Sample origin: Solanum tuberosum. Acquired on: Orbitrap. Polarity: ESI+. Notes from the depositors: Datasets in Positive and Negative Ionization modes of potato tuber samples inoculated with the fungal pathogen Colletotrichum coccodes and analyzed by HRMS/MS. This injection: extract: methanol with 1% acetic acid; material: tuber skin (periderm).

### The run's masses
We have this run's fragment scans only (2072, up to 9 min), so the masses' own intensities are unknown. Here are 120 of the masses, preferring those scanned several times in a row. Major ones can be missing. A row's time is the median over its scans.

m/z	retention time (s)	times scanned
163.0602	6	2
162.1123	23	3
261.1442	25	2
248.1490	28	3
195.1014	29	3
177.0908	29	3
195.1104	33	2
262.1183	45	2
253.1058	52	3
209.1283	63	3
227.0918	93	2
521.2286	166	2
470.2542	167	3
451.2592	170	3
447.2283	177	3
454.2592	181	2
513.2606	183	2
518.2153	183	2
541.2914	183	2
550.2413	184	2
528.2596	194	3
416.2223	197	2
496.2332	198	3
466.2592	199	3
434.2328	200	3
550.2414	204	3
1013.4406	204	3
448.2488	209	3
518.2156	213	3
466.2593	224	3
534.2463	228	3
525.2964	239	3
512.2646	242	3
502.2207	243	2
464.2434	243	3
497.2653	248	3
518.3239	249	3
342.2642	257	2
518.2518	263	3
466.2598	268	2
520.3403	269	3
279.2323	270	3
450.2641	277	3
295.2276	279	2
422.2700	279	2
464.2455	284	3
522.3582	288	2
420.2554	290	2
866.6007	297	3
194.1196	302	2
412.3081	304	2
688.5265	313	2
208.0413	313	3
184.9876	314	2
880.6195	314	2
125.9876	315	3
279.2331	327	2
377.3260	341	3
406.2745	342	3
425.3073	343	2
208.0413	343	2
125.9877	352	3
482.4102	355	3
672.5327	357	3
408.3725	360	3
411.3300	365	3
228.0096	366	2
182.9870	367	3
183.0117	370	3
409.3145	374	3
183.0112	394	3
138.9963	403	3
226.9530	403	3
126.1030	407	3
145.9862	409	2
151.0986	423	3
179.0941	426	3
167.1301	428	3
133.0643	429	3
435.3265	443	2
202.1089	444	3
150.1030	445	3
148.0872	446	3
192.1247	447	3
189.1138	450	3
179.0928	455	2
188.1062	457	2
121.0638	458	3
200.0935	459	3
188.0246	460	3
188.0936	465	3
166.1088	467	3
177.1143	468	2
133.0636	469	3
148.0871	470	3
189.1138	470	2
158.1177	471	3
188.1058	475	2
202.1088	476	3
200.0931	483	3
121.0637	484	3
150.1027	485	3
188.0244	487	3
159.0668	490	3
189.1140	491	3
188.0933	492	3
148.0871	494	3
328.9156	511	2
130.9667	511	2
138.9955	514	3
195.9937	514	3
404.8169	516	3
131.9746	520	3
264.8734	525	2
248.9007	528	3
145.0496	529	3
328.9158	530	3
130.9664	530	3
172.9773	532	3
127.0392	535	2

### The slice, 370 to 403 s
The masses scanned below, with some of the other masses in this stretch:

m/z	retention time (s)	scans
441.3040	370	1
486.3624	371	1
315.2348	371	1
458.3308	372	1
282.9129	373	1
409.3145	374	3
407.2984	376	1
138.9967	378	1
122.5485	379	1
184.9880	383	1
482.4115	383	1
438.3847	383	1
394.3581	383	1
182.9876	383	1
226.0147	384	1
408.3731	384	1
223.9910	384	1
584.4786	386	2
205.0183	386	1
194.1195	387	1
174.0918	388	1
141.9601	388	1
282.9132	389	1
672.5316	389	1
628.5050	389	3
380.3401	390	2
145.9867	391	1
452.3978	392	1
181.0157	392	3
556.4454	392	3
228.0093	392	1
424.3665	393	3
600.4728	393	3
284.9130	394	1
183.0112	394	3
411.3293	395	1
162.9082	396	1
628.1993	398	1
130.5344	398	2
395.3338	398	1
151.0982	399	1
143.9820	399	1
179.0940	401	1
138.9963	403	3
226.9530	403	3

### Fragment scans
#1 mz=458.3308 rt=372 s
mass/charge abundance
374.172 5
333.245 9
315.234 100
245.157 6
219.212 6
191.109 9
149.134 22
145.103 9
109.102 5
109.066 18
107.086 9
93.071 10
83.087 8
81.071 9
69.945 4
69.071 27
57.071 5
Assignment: Tentatively Jiangxienone, CC(C)C(C)C=CC(C)C1CCC2C(=CC(=O)OC3(C)CCC=CC3=O)C(=O)CCC21C (C28H40O4, [M+NH4]+). Class: Prenol lipids.
Chance of each structure for C28H40O4 [M+NH4]+: Jiangxienone, CC(C)C(C)C=CC(C)C1CCC2C(=CC(=O)OC3(C)CCC=CC3=O)C(=O)CCC21C 0.55; none of these 0.45

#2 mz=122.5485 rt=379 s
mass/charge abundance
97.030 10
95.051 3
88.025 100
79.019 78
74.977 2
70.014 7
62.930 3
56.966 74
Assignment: No formula scored well. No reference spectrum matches.

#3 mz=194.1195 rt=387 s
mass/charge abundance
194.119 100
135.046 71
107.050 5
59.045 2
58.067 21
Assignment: Precursor loses C3H9N to 135.046. Tentatively (4-carboxyphenyl)methyl-trimethylazanium, C[N+](C)(C)Cc1ccc(C(=O)O)cc1 (C11H16NO2, [M]+).
Chance of each structure for C11H16NO2 [M]+: (4-carboxyphenyl)methyl-trimethylazanium, C[N+](C)(C)Cc1ccc(C(=O)O)cc1 0.58; (3-carboxyphenyl)methyl-trimethylazanium, C[N+](C)(C)Cc1cccc(C(=O)O)c1 0.06; none of these 0.36

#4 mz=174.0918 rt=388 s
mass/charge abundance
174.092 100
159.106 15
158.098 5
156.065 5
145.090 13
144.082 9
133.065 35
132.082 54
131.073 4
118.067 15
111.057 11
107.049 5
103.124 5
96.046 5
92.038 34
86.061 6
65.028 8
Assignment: Precursor loses CH2O to 144.082, C2H2O to 132.082. Ion formula probably C11H12NO+. The call may need more than this one scan.

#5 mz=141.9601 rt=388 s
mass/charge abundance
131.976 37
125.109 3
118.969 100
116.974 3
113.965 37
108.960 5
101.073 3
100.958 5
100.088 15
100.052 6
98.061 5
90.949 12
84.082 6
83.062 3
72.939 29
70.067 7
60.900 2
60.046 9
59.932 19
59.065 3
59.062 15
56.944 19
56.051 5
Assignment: Likely inorganic or metal-containing ion.

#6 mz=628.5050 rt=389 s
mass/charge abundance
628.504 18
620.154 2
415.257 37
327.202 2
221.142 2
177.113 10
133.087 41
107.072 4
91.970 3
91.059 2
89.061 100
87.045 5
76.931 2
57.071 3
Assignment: Tentatively CCCCCCCCCCCCCCOCCOCCOCCOCCOCCOCCOCCOCCOCCO or a related isomer (C32H66O10, [M+NH4]+).

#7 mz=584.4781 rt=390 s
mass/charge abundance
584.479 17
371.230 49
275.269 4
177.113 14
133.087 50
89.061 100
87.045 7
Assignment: Tentatively CCCCCCCCCCCCCCOCCOCCOCCOCCOCCOCCOCCOCCO or a related isomer (C30H62O9, [M+NH4]+). Class: Organooxygen compounds.

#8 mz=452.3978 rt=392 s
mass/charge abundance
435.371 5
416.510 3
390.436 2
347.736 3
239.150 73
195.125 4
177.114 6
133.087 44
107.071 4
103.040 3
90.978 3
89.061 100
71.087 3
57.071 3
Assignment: Likely CCCCCCCCCCCCCCOCCOCCOCCOCCOCCO or a close isomer (C24H50O6, [M+NH4]+).

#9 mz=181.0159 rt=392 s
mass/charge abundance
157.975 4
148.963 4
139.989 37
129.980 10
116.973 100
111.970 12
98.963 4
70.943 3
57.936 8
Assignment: Likely inorganic or metal-containing ion.

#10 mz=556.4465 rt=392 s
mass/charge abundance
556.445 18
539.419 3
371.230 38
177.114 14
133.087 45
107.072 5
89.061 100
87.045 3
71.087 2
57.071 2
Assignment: Likely Octaethylene glycol monododecyl ether, CCCCCCCCCCCCOCCOCCOCCOCCOCCOCCOCCOCCO or a close isomer (C28H58O9, [M+NH4]+). Class: Organooxygen compounds.

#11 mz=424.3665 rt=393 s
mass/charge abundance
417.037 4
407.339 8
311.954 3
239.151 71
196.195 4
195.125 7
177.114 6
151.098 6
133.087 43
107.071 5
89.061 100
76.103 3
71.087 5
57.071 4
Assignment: Likely Laureth-5, CCCCCCCCCCCCOCCOCCOCCOCCOCCO or a close isomer (C22H46O6, [M+NH4]+). Class: Organooxygen compounds.
Chance of each structure for C22H46O6 [M+NH4]+: Laureth-5, CCCCCCCCCCCCOCCOCCOCCOCCOCCO 0.48; CCCCCCCCCCC(C)OCCOCCOCCOCCOCCO 0.17; CCCCCCCCCC(CC)OCCOCCOCCOCCOCCO 0.09; CCCCCCCC(CCCC)OCCOCCOCCOCCOCCO 0.04; none of these 0.22

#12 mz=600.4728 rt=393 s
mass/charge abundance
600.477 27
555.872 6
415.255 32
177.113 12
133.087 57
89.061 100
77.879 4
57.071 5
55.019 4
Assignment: Likely Polidocanol, CCCCCCCCCCCCOCCOCCOCCOCCOCCOCCOCCOCCOCCO or a close isomer (C30H62O10, [M+NH4]+). Class: Organooxygen compounds.

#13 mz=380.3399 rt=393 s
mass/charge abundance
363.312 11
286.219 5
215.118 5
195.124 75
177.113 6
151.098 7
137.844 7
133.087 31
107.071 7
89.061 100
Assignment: Tentatively 3,6,9,12-Tetraoxatetracosan-1-ol, CCCCCCCCCCCCOCCOCCOCCOCCO or a related isomer (C20H42O5, [M+NH4]+).

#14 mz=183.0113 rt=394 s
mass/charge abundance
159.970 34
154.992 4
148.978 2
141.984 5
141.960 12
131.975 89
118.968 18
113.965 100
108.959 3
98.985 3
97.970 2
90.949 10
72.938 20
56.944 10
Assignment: Likely inorganic or metal-containing ion.

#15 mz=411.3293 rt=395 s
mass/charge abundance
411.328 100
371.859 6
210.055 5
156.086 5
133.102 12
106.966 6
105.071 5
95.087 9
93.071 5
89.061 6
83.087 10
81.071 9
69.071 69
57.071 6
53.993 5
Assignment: Ion formula probably C28H43O2+. A better scan would help confirm this.

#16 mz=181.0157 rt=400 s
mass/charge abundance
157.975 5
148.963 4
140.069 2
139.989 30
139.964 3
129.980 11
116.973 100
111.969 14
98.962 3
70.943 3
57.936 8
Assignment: Likely inorganic or metal-containing ion.

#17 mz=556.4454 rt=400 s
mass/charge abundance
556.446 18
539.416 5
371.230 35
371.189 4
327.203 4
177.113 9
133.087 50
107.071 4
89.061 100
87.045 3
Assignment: Likely Octaethylene glycol monododecyl ether, CCCCCCCCCCCCOCCOCCOCCOCCOCCOCCOCCOCCO or a close isomer (C28H58O9, [M+NH4]+). Class: Organooxygen compounds.

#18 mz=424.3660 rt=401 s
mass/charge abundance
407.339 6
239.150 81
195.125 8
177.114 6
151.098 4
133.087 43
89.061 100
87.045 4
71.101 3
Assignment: Likely Laureth-5, CCCCCCCCCCCCOCCOCCOCCOCCOCCO or a close isomer (C22H46O6, [M+NH4]+).
Chance of each structure for C22H46O6 [M+NH4]+: Laureth-5, CCCCCCCCCCCCOCCOCCOCCOCCOCCO 0.49; CCCCCCCCCCC(C)OCCOCCOCCOCCOCCO 0.17; CCCCCCCCCC(CC)OCCOCCOCCOCCOCCO 0.09; CCCCCCCC(CCCC)OCCOCCOCCOCCOCCO 0.04; none of these 0.21

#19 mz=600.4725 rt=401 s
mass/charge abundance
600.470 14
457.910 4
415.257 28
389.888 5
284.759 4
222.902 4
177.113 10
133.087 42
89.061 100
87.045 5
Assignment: Likely Polidocanol, CCCCCCCCCCCCOCCOCCOCCOCCOCCOCCOCCOCCOCCO or a close isomer (C30H62O10, [M+NH4]+). Class: Organooxygen compounds.

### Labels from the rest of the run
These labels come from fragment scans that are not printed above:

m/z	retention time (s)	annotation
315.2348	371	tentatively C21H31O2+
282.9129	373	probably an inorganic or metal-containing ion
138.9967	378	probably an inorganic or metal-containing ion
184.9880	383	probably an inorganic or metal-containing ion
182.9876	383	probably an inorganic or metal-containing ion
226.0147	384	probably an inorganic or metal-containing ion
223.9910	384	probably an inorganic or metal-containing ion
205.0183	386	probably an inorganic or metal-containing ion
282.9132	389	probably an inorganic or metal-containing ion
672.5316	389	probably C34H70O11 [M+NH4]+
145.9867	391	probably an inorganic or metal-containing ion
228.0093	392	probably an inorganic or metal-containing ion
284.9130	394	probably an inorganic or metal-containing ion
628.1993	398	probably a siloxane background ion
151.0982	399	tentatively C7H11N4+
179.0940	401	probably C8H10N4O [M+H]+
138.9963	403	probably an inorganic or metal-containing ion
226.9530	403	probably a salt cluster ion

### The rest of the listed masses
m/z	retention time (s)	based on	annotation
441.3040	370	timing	probably [M+H]+ of the molecule that gives 458.3308 (tentatively Jiangxienone)
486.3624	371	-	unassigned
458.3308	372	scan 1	tentatively Jiangxienone, C28H40O4 [M+NH4]+
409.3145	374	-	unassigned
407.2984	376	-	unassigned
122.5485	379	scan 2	unassigned
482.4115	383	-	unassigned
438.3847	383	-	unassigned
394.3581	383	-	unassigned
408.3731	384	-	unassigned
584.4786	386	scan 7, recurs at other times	tentatively CCCCCCCCCCCCCCOCCOCCOCCOCCOCCOCCOCCOCCO or an isomer, C30H62O9 [M+NH4]+, usually a lab contaminant (perhaps background, or a peak's tail)
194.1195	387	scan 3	tentatively (4-carboxyphenyl)methyl-trimethylazanium, C11H16NO2 [M]+, usually a lab contaminant
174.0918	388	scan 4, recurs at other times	tentatively C11H12NO+ (perhaps background, or a peak's tail)
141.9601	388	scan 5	probably an inorganic or metal-containing ion
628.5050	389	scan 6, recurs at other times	tentatively CCCCCCCCCCCCCCOCCOCCOCCOCCOCCOCCOCCOCCOCCO or an isomer, C32H66O10 [M+NH4]+, usually a lab contaminant (perhaps background, or a peak's tail)
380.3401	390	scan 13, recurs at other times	tentatively 3,6,9,12-Tetraoxatetracosan-1-ol or an isomer, C20H42O5 [M+NH4]+, usually a lab contaminant (perhaps background, or a peak's tail)
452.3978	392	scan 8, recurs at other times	likely CCCCCCCCCCCCCCOCCOCCOCCOCCOCCO or an isomer, C24H50O6 [M+NH4]+, usually a lab contaminant (perhaps background, or a peak's tail)
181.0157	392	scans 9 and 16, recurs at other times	probably an inorganic or metal-containing ion (perhaps background, or a peak's tail)
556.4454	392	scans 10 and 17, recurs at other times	likely Octaethylene glycol monododecyl ether or an isomer, C28H58O9 [M+NH4]+, usually a lab contaminant (perhaps background, or a peak's tail)
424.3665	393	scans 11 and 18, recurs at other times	likely Laureth-5 or an isomer, C22H46O6 [M+NH4]+, usually a lab contaminant (perhaps background, or a peak's tail)
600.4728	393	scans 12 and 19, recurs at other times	likely Polidocanol or an isomer, C30H62O10 [M+NH4]+, usually a lab contaminant (perhaps background, or a peak's tail)
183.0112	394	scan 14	probably an inorganic or metal-containing ion
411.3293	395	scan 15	tentatively C28H43O2+
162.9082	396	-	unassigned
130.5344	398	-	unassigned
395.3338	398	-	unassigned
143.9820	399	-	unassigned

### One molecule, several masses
- At 372 s, 2 masses probably come from one molecule, tentatively Jiangxienone (C28H40O4): 458.3308 [M+NH4]+ and 441.3040 [M+H]+.